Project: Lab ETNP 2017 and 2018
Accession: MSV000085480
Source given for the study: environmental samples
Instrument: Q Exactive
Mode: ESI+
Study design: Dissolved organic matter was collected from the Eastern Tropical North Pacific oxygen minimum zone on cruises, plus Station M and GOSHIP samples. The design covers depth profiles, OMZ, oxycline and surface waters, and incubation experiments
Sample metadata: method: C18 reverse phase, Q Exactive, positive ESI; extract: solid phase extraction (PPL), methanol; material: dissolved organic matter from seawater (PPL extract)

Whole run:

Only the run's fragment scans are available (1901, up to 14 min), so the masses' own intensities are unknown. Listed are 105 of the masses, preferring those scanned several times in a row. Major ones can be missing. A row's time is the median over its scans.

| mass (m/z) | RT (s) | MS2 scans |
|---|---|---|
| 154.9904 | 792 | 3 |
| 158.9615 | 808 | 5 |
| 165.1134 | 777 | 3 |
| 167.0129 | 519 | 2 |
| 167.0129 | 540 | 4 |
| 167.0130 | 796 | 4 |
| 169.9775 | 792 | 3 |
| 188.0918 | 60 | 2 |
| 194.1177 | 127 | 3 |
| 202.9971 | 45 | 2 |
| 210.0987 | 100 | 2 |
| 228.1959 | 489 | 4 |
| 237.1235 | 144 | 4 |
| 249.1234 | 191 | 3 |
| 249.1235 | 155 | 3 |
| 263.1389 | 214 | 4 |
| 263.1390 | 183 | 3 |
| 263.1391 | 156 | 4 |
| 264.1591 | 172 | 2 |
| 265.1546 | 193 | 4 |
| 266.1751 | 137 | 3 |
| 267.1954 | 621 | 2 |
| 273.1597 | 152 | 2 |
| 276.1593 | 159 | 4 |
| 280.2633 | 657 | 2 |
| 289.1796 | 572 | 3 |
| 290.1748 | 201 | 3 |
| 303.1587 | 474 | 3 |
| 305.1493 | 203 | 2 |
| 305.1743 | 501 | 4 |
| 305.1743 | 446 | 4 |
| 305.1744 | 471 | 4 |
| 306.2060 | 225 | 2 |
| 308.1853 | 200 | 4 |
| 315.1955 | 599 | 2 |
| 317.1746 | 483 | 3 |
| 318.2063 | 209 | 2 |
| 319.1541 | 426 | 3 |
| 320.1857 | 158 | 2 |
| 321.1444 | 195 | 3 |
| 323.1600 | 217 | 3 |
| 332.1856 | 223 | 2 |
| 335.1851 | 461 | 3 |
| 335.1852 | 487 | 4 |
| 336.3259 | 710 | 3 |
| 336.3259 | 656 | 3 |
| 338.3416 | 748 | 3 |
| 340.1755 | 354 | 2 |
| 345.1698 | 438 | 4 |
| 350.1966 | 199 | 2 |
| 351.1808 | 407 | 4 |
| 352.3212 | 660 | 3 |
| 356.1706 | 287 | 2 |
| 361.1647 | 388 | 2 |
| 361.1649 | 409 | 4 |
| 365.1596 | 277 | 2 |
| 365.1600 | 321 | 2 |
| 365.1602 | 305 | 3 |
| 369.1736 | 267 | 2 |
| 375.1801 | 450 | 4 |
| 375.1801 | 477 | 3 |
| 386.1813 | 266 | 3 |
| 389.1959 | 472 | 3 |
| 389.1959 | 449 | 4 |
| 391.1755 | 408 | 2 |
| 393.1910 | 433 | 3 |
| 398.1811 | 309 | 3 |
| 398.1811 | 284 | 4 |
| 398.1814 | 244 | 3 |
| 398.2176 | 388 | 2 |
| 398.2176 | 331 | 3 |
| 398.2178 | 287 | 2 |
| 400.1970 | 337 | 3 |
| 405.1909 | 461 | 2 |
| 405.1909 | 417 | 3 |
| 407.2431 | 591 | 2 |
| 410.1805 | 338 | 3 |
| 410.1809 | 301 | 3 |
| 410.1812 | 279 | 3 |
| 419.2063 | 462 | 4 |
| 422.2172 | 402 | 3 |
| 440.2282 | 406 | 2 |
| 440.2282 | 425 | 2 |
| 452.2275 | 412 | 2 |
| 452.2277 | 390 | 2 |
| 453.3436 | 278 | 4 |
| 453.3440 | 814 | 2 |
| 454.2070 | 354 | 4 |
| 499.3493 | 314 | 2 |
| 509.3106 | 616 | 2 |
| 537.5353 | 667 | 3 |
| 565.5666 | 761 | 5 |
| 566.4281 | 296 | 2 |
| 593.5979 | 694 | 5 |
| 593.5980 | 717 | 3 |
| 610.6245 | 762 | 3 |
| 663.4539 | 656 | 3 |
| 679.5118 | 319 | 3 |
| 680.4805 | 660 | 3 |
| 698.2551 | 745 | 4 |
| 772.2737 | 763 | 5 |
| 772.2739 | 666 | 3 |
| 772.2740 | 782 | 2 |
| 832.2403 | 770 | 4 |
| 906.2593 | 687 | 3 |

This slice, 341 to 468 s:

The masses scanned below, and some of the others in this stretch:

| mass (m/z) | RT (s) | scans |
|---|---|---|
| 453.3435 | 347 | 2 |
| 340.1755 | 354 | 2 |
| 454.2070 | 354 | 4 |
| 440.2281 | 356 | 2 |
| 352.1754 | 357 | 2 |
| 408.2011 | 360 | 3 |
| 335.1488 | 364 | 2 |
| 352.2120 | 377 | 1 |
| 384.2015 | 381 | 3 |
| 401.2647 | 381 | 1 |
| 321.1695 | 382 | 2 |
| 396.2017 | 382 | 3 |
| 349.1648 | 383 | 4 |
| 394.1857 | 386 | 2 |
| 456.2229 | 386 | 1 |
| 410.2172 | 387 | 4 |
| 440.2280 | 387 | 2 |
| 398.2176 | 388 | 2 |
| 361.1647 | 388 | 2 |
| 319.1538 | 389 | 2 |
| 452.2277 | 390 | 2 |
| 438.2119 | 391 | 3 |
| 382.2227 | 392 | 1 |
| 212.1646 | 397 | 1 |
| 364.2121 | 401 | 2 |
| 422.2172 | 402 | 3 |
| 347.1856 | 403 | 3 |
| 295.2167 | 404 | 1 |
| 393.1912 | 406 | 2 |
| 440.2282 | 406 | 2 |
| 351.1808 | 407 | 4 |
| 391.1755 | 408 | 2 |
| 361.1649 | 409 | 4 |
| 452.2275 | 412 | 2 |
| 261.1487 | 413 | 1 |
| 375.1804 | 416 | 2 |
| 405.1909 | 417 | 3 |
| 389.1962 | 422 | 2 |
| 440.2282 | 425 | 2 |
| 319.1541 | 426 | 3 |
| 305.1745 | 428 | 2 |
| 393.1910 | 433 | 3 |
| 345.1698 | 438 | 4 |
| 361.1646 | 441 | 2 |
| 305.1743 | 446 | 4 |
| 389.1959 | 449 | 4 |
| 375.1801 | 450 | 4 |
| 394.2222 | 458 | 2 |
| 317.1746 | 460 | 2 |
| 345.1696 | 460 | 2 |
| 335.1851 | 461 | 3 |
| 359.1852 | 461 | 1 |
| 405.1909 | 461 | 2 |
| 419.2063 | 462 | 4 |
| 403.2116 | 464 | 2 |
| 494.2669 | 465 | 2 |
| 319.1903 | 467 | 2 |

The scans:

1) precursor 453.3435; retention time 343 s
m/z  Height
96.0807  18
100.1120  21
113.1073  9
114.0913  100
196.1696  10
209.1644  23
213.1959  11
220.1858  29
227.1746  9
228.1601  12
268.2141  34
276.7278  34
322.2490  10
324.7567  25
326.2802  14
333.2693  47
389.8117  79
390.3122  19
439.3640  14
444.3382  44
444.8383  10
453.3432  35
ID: Likely formula C24H44N4O4 ([M+H]+, ion C24H45N4O4+).

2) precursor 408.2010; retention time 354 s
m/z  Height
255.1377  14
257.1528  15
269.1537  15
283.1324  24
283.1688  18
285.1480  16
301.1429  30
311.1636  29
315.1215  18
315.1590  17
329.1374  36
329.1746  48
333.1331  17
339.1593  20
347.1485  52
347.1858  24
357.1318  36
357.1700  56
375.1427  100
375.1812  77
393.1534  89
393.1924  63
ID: Reads as metal adduct ion. Estimated probability 0.80.

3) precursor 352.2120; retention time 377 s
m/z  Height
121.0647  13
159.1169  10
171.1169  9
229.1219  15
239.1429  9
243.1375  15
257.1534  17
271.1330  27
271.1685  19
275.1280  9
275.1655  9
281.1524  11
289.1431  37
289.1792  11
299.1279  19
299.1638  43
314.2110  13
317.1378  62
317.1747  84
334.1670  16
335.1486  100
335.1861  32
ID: Likely formula C19H26O5 ([M+NH4]+, ion C19H30NO5+). Estimated probability 0.96.
Fragment ions: 121.0647 C8H9O+ | 159.1169 C12H15+ | 171.1169 C13H15+ | 239.1429 C17H19O+ | 243.1375 C16H19O2+ | 257.1534 C17H21O2+ | 271.1330 C17H19O3+ | 271.1685 C18H23O2+ | 275.1280 C16H19O4+ | 289.1431 C17H21O4+ | 289.1792 C18H25O3+ loss of CH5NO2 | 299.1638 C19H23O3+ loss of 2 H2O + NH3 | 317.1747 C19H25O4+ loss of H2O + NH3 | 335.1861 C19H27O5+ loss of NH3

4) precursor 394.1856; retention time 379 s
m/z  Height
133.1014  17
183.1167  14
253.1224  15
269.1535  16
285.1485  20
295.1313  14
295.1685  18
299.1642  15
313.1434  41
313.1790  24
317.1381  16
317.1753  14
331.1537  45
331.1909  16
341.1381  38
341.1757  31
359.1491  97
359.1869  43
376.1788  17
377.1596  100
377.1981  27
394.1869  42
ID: Likely formula C20H24O7 ([M+NH4]+, ion C20H28NO7+). Estimated probability 0.97.
Fragment ions: 133.1014 C10H13+ | 183.1167 C14H15+ | 253.1224 C17H17O2+ | 269.1535 C18H21O2+ | 285.1485 C18H21O3+ | 299.1642 C19H23O3+ loss of CH5NO4 | 313.1434 C19H21O4+ | 317.1381 C18H21O5+ loss of C2H7NO2 | 317.1753 C19H25O4+ loss of CH3NO3 | 331.1537 C19H23O5+ loss of CH5NO2 | 341.1381 C20H21O5+ loss of 2 H2O + NH3 | 359.1491 C20H23O6+ loss of H2O + NH3 | 377.1596 C20H25O7+ loss of NH3 | 394.1869 C20H28NO7+ (precursor)

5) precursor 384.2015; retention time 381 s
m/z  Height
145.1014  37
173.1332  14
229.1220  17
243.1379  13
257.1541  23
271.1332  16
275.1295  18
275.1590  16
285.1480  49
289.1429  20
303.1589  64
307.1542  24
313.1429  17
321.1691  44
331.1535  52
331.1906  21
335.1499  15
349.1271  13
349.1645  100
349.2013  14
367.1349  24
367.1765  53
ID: Likely formula C19H26O7 ([M+NH4]+, ion C19H30NO7+). Estimated probability 0.96.
Fragment ions: 145.1014 C11H13+ | 173.1332 C13H17+ | 243.1379 C16H19O2+ | 257.1541 C17H21O2+ | 271.1332 C17H19O3+ | 285.1480 C18H21O3+ | 289.1429 C17H21O4+ | 303.1589 C18H23O4+ | 307.1542 C17H23O5+ loss of C2H7NO2 | 313.1429 C19H21O4+ | 321.1691 C18H25O5+ loss of CH5NO2 | 331.1535 C19H23O5+ loss of 2 H2O + NH3 | 335.1499 C18H23O6+ | 349.1645 C19H25O6+ loss of H2O + NH3 | 367.1765 C19H27O7+ loss of NH3

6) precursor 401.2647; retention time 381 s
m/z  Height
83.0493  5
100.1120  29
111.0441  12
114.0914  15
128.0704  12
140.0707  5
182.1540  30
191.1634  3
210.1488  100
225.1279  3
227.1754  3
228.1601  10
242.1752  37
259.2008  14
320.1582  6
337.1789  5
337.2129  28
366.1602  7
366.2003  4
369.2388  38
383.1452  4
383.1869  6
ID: Likely formula C20H36N2O6 ([M+H]+, ion C20H37N2O6+). Estimated probability 0.97. Likely class: Fatty Acyls.
Fragment ions: 83.0493 C5H7O+ | 100.1120 C6H14N+ | 111.0441 C6H7O2+ | 114.0914 C6H12NO+ | 128.0704 C6H10NO2+ | 140.0707 C7H10NO2+ | 182.1540 C11H20NO+ | 210.1488 C12H20NO2+ | 228.1601 C12H22NO3+ | 242.1752 C13H24NO3+ | 259.2008 C13H27N2O3+ | 337.2129 C18H29N2O4+ | 369.2388 C19H33N2O5+ loss of CH4O
Ranked candidates for C20H36N2O6 [M+H]+: COC(=O)CCCCC(=O)NCCCCCCNC(=O)CCCCC(=O)OC: 24% | O=C(O)CCCCCC(=O)NCCCCCCNC(=O)CCCCCC(=O)O: 3% | something else: 73%

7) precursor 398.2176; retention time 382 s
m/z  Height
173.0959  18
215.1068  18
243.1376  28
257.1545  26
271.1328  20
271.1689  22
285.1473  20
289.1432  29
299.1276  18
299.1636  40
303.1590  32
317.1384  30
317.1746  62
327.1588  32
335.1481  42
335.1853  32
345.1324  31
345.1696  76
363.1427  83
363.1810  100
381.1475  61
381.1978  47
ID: Likely formula C20H28O7 ([M+NH4]+, ion C20H32NO7+). Estimated probability 0.97.
Fragment ions: 173.0959 C12H13O+ | 215.1068 C14H15O2+ | 257.1545 C17H21O2+ | 271.1328 C17H19O3+ | 271.1689 C18H23O2+ | 289.1432 C17H21O4+ | 299.1276 C18H19O4+ | 299.1636 C19H23O3+ | 303.1590 C18H23O4+ | 317.1384 C18H21O5+ | 317.1746 C19H25O4+ | 327.1588 C20H23O4+ | 335.1481 C18H23O6+ | 335.1853 C19H27O5+ loss of CH5NO2 | 345.1696 C20H25O5+ loss of 2 H2O + NH3 | 363.1810 C20H27O6+ loss of H2O + NH3

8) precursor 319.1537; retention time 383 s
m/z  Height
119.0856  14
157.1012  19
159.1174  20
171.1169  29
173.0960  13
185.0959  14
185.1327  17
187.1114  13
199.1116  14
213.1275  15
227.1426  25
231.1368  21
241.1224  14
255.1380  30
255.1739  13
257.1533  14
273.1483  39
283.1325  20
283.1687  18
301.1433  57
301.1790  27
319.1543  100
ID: Composition C18H23O5+; not identified further. May be an in-source fragment. Estimated probability 1.00.
Fragment ions: 119.0856 C9H11+ | 157.1012 C12H13+ | 159.1174 C12H15+ | 171.1169 C13H15+ | 173.0960 C12H13O+ | 185.0959 C13H13O+ | 185.1327 C14H17+ | 187.1114 C13H15O+ | 199.1116 C14H15O+ | 213.1275 C15H17O+ | 227.1426 C16H19O+ loss of C2H4O4 | 241.1224 C16H17O2+ loss of C2H6O3 | 255.1380 C17H19O2+ loss of CH2O2 + H2O | 257.1533 C17H21O2+ loss of CH2O3 | 273.1483 C17H21O3+ loss of CH2O2 | 283.1325 C18H19O3+ loss of 2 H2O | 301.1433 C18H21O4+ loss of H2O | 319.1543 C18H23O5+ (precursor)

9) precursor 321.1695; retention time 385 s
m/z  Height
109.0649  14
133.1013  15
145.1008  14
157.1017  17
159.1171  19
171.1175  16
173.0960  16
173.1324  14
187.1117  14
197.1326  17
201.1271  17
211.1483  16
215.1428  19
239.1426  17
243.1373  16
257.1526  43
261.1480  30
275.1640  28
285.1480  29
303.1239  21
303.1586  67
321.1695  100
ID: Composition C18H25O5+; not identified further. Estimated probability 1.00.
Fragment ions: 109.0649 C7H9O+ | 133.1013 C10H13+ | 145.1008 C11H13+ | 157.1017 C12H13+ | 159.1171 C12H15+ | 171.1175 C13H15+ | 173.0960 C12H13O+ | 173.1324 C13H17+ | 187.1117 C13H15O+ | 197.1326 C15H17+ | 201.1271 C14H17O+ | 211.1483 C16H19+ | 215.1428 C15H19O+ | 239.1426 C17H19O+ | 243.1373 C16H19O2+ loss of C2H6O3 | 257.1526 C17H21O2+ loss of CH2O2 + H2O | 261.1480 C16H21O3+ loss of C2H4O2 | 275.1640 C17H23O3+ loss of CH2O2 | 285.1480 C18H21O3+ loss of 2 H2O | 303.1586 C18H23O4+ loss of H2O | 321.1695 C18H25O5+ (precursor)

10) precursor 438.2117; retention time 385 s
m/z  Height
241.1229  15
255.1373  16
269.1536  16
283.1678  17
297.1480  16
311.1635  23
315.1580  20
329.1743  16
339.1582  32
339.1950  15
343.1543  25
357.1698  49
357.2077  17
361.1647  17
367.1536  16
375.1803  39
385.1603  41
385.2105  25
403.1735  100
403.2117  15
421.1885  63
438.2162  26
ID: Composition C22H32NO8+; not identified further. Estimated probability 1.00.
Fragment ions: 241.1229 C16H17O2+ | 255.1373 C17H19O2+ | 269.1536 C18H21O2+ | 297.1480 C19H21O3+ | 311.1635 C20H23O3+ | 315.1580 C19H23O4+ | 329.1743 C20H25O4+ | 339.1582 C21H23O4+ | 343.1543 C20H23O5+ | 357.1698 C21H25O5+ | 361.1647 C20H25O6+ loss of C2H7NO2 | 367.1536 C22H23O5+ | 375.1803 C21H27O6+ loss of CH5NO2 | 385.2105 C19H31NO7+• | 403.1735 C22H27O7+ loss of H2O + NH3 | 438.2162 C22H32NO8+ (precursor)

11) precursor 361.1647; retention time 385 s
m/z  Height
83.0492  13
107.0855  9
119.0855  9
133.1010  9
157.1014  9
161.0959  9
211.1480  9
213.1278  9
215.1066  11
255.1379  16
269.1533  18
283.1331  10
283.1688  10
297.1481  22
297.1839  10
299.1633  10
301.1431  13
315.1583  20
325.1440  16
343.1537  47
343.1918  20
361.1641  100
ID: Composition C20H25O6+; not identified further. Estimated probability 1.00.
Fragment ions: 83.0492 C5H7O+ | 107.0855 C8H11+ | 119.0855 C9H11+ | 133.1010 C10H13+ | 157.1014 C12H13+ | 161.0959 C11H13O+ | 211.1480 C16H19+ | 213.1278 C15H17O+ | 215.1066 C14H15O2+ | 255.1379 C17H19O2+ | 269.1533 C18H21O2+ loss of C2H4O4 | 283.1331 C18H19O3+ loss of C2H6O3 | 283.1688 C19H23O2+ loss of CH2O4 | 297.1481 C19H21O3+ loss of CH2O2 + H2O | 299.1633 C19H23O3+ loss of CH2O3 | 301.1431 C18H21O4+ loss of C2H4O2 | 315.1583 C19H23O4+ loss of CH2O2 | 325.1440 C20H21O4+ loss of 2 H2O | 343.1537 C20H23O5+ loss of H2O | 361.1641 C20H25O6+ (precursor)

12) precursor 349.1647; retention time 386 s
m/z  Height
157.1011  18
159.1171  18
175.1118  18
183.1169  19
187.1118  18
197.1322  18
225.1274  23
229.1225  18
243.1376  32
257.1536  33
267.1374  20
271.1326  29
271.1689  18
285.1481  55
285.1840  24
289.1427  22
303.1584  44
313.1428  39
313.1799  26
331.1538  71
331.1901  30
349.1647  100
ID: Composition C19H25O6+; not identified further. Estimated probability 1.00.
Fragment ions: 157.1011 C12H13+ | 159.1171 C12H15+ | 175.1118 C12H15O+ | 183.1169 C14H15+ | 187.1118 C13H15O+ | 197.1322 C15H17+ | 225.1274 C16H17O+ | 229.1225 C15H17O2+ | 243.1376 C16H19O2+ | 257.1536 C17H21O2+ loss of C2H4O4 | 267.1374 C18H19O2+ | 271.1326 C17H19O3+ loss of C2H6O3 | 271.1689 C18H23O2+ loss of CH2O4 | 285.1481 C18H21O3+ loss of CH2O2 + H2O | 289.1427 C17H21O4+ loss of C2H4O2 | 303.1584 C18H23O4+ loss of CH2O2 | 313.1428 C19H21O4+ loss of 2 H2O | 331.1538 C19H23O5+ loss of H2O | 349.1647 C19H25O6+ (precursor)

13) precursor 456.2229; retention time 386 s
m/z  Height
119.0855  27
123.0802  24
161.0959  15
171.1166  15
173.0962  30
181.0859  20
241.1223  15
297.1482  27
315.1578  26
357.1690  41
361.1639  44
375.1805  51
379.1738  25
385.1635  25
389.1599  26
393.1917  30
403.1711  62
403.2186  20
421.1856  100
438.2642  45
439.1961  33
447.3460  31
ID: Composition C22H34NO9+; not identified further. Estimated probability 1.00.
Fragment ions: 119.0855 C9H11+ | 123.0802 C8H11O+ | 161.0959 C11H13O+ | 171.1166 C13H15+ | 173.0962 C12H13O+ | 181.0859 C10H13O3+ | 241.1223 C16H17O2+ | 297.1482 C19H21O3+ | 315.1578 C19H23O4+ | 357.1690 C21H25O5+ | 361.1639 C20H25O6+ | 375.1805 C21H27O6+ | 379.1738 C20H27O7+ loss of C2H7NO2 | 385.1635 C22H25O6+ | 389.1599 C21H25O7+ | 393.1917 C21H29O7+ loss of CH5NO2 | 403.2186 C19H33NO8+• | 421.1856 C22H29O8+ loss of H2O + NH3 | 439.1961 C22H31O9+ loss of NH3

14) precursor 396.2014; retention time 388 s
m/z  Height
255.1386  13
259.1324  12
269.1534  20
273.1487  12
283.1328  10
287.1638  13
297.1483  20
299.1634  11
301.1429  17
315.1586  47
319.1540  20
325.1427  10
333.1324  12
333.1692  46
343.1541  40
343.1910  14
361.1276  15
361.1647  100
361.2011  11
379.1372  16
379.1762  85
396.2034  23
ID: Likely formula C20H26O7 ([M+NH4]+, ion C20H30NO7+). Estimated probability 0.98.
Fragment ions: 255.1386 C17H19O2+ | 259.1324 C16H19O3+ | 269.1534 C18H21O2+ | 273.1487 C17H21O3+ | 283.1328 C18H19O3+ | 287.1638 C18H23O3+ | 297.1483 C19H21O3+ | 299.1634 C19H23O3+ | 301.1429 C18H21O4+ | 315.1586 C19H23O4+ | 319.1540 C18H23O5+ loss of C2H7NO2 | 325.1427 C20H21O4+ | 333.1324 C18H21O6+ | 333.1692 C19H25O5+ loss of CH5NO2 | 343.1541 C20H23O5+ loss of 2 H2O + NH3 | 361.1647 C20H25O6+ loss of H2O + NH3 | 379.1762 C20H27O7+ loss of NH3 | 396.2034 C20H30NO7+ (precursor)

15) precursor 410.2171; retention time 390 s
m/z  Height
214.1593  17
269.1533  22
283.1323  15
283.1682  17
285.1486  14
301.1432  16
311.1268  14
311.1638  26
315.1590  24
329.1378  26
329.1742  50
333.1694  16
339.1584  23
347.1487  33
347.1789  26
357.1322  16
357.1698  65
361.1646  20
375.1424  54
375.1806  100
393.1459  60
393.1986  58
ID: Likely formula C21H28O7 ([M+NH4]+, ion C21H32NO7+). Estimated probability 0.95.
Fragment ions: 214.1593 C15H20N+ | 269.1533 C18H21O2+ | 283.1323 C18H19O3+ | 283.1682 C19H23O2+ | 285.1486 C18H21O3+ | 301.1432 C18H21O4+ | 311.1268 C19H19O4+ | 311.1638 C20H23O3+ | 315.1590 C19H23O4+ | 329.1378 C19H21O5+ | 329.1742 C20H25O4+ | 333.1694 C19H25O5+ loss of C2H7NO2 | 339.1584 C21H23O4+ | 347.1487 C19H23O6+ | 357.1698 C21H25O5+ loss of 2 H2O + NH3 | 361.1646 C20H25O6+ | 375.1806 C21H27O6+ loss of H2O + NH3

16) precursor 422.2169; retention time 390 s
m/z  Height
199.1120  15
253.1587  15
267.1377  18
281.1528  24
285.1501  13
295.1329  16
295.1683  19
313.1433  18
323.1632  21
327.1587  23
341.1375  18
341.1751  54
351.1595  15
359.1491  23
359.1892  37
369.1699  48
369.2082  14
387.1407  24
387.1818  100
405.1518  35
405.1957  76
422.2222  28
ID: Likely formula C22H28O7 ([M+NH4]+, ion C22H32NO7+). Estimated probability 0.94.
Fragment ions: 199.1120 C14H15O+ | 253.1587 C18H21O+ | 281.1528 C19H21O2+ | 285.1501 C21H19N+• | 295.1329 C19H19O3+ | 295.1683 C20H23O2+ | 313.1433 C19H21O4+ | 323.1632 C21H23O3+ | 327.1587 C20H23O4+ | 341.1375 C20H21O5+ | 341.1751 C21H25O4+ | 351.1595 C22H23O4+ | 359.1491 C20H23O6+ | 369.1699 C22H25O5+ loss of 2 H2O + NH3 | 387.1818 C22H27O6+ loss of H2O + NH3 | 422.2222 C22H32NO7+ (precursor)

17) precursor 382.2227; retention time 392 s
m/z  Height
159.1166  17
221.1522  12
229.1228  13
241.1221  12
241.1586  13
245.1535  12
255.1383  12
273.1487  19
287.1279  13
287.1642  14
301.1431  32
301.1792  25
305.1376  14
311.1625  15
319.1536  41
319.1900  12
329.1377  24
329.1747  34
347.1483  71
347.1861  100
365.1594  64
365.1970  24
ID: Likely formula C20H28O6 ([M+NH4]+, ion C20H32NO6+). Estimated probability 0.98.
Fragment ions: 159.1166 C12H15+ | 241.1586 C17H21O+ | 245.1535 C16H21O2+ | 255.1383 C17H19O2+ | 273.1487 C17H21O3+ | 287.1279 C17H19O4+ | 287.1642 C18H23O3+ | 301.1431 C18H21O4+ | 301.1792 C19H25O3+ | 305.1376 C17H21O5+ | 319.1536 C18H23O5+ | 319.1900 C19H27O4+ loss of CH5NO2 | 329.1747 C20H25O4+ loss of 2 H2O + NH3 | 347.1861 C20H27O5+ loss of H2O + NH3 | 365.1970 C20H29O6+ loss of NH3

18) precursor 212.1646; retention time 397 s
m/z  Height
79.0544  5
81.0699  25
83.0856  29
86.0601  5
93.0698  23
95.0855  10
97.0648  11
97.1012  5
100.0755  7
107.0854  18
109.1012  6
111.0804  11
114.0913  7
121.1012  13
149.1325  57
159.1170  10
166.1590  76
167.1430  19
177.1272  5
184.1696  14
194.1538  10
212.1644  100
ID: Composition C12H22NO2+; not identified further. Estimated probability 1.00.
Fragment ions: 79.0544 C6H7+ | 81.0699 C6H9+ | 83.0856 C6H11+ | 86.0601 C4H8NO+ | 93.0698 C7H9+ | 95.0855 C7H11+ | 97.0648 C6H9O+ | 97.1012 C7H13+ | 100.0755 C5H10NO+ | 107.0854 C8H11+ | 109.1012 C8H13+ | 111.0804 C7H11O+ | 114.0913 C6H12NO+ loss of C6H10O | 121.1012 C9H13+ loss of C3H9NO2 | 149.1325 C11H17+ loss of CH5NO2 | 159.1170 C12H15+ loss of 2 H2O + NH3 | 166.1590 C11H20N+ loss of CH2O2 | 167.1430 C11H19O+ loss of CH3NO | 177.1272 C12H17O+ loss of H2O + NH3 | 184.1696 C11H22NO+ loss of CO | 194.1538 C12H20NO+ loss of H2O | 212.1644 C12H22NO2+ (precursor)

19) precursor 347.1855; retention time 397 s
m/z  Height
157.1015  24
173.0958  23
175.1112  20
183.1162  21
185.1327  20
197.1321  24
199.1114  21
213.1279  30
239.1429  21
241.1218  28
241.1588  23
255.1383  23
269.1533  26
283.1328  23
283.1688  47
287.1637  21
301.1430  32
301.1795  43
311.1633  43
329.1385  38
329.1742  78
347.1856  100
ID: Composition C20H27O5+; not identified further. Estimated probability 1.00.
Fragment ions: 157.1015 C12H13+ | 173.0958 C12H13O+ | 175.1112 C12H15O+ | 183.1162 C14H15+ | 185.1327 C14H17+ | 197.1321 C15H17+ | 199.1114 C14H15O+ | 213.1279 C15H17O+ | 239.1429 C17H19O+ | 241.1218 C16H17O2+ | 241.1588 C17H21O+ | 255.1383 C17H19O2+ loss of C3H8O3 | 269.1533 C18H21O2+ loss of C2H6O3 | 283.1328 C18H19O3+ | 283.1688 C19H23O2+ loss of CH2O2 + H2O | 287.1637 C18H23O3+ loss of C2H4O2 | 301.1430 C18H21O4+ loss of C2H6O | 301.1795 C19H25O3+ loss of CH2O2 | 311.1633 C20H23O3+ loss of 2 H2O | 329.1742 C20H25O4+ loss of H2O | 347.1856 C20H27O5+ (precursor)

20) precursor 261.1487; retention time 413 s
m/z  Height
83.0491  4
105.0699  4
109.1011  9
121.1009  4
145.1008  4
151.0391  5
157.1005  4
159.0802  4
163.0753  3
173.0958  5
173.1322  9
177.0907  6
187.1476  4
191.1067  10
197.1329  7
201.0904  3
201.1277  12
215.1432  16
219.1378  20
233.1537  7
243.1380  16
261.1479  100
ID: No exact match. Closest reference: Terrecyclic Acid, C=C1C(=O)CC2C3CCC(C(=O)O)C12CC3(C)C ([M+H]+ 249.1485), shifted by +12.0000 (+C). So [M+H]+ of C16H20O3. Treat the relationship as a lead only.
Fragment ions: 105.0699 C8H9+ | 121.1009 C9H13+ | 145.1008 C11H13+ | 157.1005 C12H13+ | 159.0802 C11H11O+ | 163.0753 C10H11O2+ loss of C6H10O | 173.0958 C12H13O+ loss of C4H8O2 | 173.1322 C13H17+ loss of C3H4O3 | 177.0907 C11H13O2+ loss of C5H8O | 187.1476 C14H19+ loss of C2H2O3 | 197.1329 C15H17+ loss of CH2O2 + H2O | 201.1277 C14H17O+ loss of C2H4O2 | 215.1432 C15H19O+ loss of CH2O2 | 219.1378 C14H19O2+ loss of C2H2O | 233.1537 C15H21O2+ loss of CO | 243.1380 C16H19O2+ loss of H2O | 261.1479 C16H21O3+ (precursor)

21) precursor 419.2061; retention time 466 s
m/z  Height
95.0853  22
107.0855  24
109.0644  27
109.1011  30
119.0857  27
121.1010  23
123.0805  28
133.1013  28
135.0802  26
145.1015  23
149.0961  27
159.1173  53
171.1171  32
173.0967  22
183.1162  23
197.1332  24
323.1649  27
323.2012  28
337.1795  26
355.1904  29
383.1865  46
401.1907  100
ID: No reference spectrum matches. Formula: undetermined. Precursor loses CH2O2 + H2O to 355.1904. Fragments with one fitting formula: 171.1171 C13H15+, 159.1173 C12H15+, 149.0961 C10H13O+, 145.1015 C11H13+, 135.0802 C9H11O+, 133.1013 C10H13+, 123.0805 C8H11O+, 121.1010 C9H13+, 119.0857 C9H11+, 109.1011 C8H13+, 107.0855 C8H11+, 95.0853 C7H11+.

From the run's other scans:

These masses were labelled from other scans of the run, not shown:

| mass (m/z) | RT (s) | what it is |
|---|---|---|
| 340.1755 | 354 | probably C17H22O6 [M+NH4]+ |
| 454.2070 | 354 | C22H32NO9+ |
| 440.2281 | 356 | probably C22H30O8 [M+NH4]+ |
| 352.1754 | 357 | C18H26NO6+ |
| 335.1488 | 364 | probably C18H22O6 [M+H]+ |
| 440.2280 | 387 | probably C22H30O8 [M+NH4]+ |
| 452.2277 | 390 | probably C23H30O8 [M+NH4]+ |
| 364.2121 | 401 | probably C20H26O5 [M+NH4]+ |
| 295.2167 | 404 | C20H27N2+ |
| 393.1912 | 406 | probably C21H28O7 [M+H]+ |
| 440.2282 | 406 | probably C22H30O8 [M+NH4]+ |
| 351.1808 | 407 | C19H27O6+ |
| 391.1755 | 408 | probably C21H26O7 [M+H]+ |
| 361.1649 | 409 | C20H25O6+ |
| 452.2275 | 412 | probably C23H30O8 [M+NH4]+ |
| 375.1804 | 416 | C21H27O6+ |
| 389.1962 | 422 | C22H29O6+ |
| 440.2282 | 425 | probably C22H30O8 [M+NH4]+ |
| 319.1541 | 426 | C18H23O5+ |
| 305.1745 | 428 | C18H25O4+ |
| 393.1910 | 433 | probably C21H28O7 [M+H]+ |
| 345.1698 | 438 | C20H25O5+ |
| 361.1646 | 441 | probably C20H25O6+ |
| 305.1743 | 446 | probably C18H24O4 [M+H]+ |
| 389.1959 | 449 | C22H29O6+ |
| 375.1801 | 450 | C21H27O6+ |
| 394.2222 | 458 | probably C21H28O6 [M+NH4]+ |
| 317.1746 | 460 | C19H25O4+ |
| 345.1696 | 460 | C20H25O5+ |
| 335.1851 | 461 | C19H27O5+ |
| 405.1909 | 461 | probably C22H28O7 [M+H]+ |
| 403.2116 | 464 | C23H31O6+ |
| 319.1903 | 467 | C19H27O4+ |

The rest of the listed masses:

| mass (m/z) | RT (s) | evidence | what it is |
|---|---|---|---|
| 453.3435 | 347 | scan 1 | probably C24H44N4O4 [M+H]+ |
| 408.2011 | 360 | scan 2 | probably a metal adduct ion |
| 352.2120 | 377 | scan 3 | probably C19H26O5 [M+NH4]+ |
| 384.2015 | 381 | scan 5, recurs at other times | probably C19H26O7 [M+NH4]+ (perhaps background, or a peak's tail) |
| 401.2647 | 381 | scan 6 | probably C20H36N2O6 [M+H]+ |
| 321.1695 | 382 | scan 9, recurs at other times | C18H25O5+ (perhaps background, or a peak's tail) |
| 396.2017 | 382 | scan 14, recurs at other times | probably C20H26O7 [M+NH4]+ (perhaps background, or a peak's tail) |
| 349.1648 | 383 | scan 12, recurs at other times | C19H25O6+ (perhaps background, or a peak's tail) |
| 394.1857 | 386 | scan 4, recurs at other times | probably C20H24O7 [M+NH4]+ (perhaps background, or a peak's tail) |
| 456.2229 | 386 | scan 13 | C22H34NO9+ |
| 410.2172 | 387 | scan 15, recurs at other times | probably C21H28O7 [M+NH4]+ (perhaps background, or a peak's tail) |
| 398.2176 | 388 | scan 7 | probably C20H28O7 [M+NH4]+ |
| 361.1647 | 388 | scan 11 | C20H25O6+ |
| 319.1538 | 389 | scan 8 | C18H23O5+ |
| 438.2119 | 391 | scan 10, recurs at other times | C22H32NO8+ (perhaps background, or a peak's tail) |
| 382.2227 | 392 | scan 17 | probably C20H28O6 [M+NH4]+ |
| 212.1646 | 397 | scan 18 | C12H22NO2+ |
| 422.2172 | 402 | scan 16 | probably C22H28O7 [M+NH4]+ |
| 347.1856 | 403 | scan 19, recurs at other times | C20H27O5+ (perhaps background, or a peak's tail) |
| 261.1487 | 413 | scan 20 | probably C16H20O3 [M+H]+ |
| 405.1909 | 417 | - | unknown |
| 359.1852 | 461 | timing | probably [M+H-H2O]+ of the molecule that gives 394.2222 (C21H28O6) |
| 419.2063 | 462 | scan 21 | unknown |
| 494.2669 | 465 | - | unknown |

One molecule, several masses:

- At 458 s, 2 masses probably come from one molecule, C21H28O6: 394.2222 [M+NH4]+ and 359.1852 [M+H-H2O]+.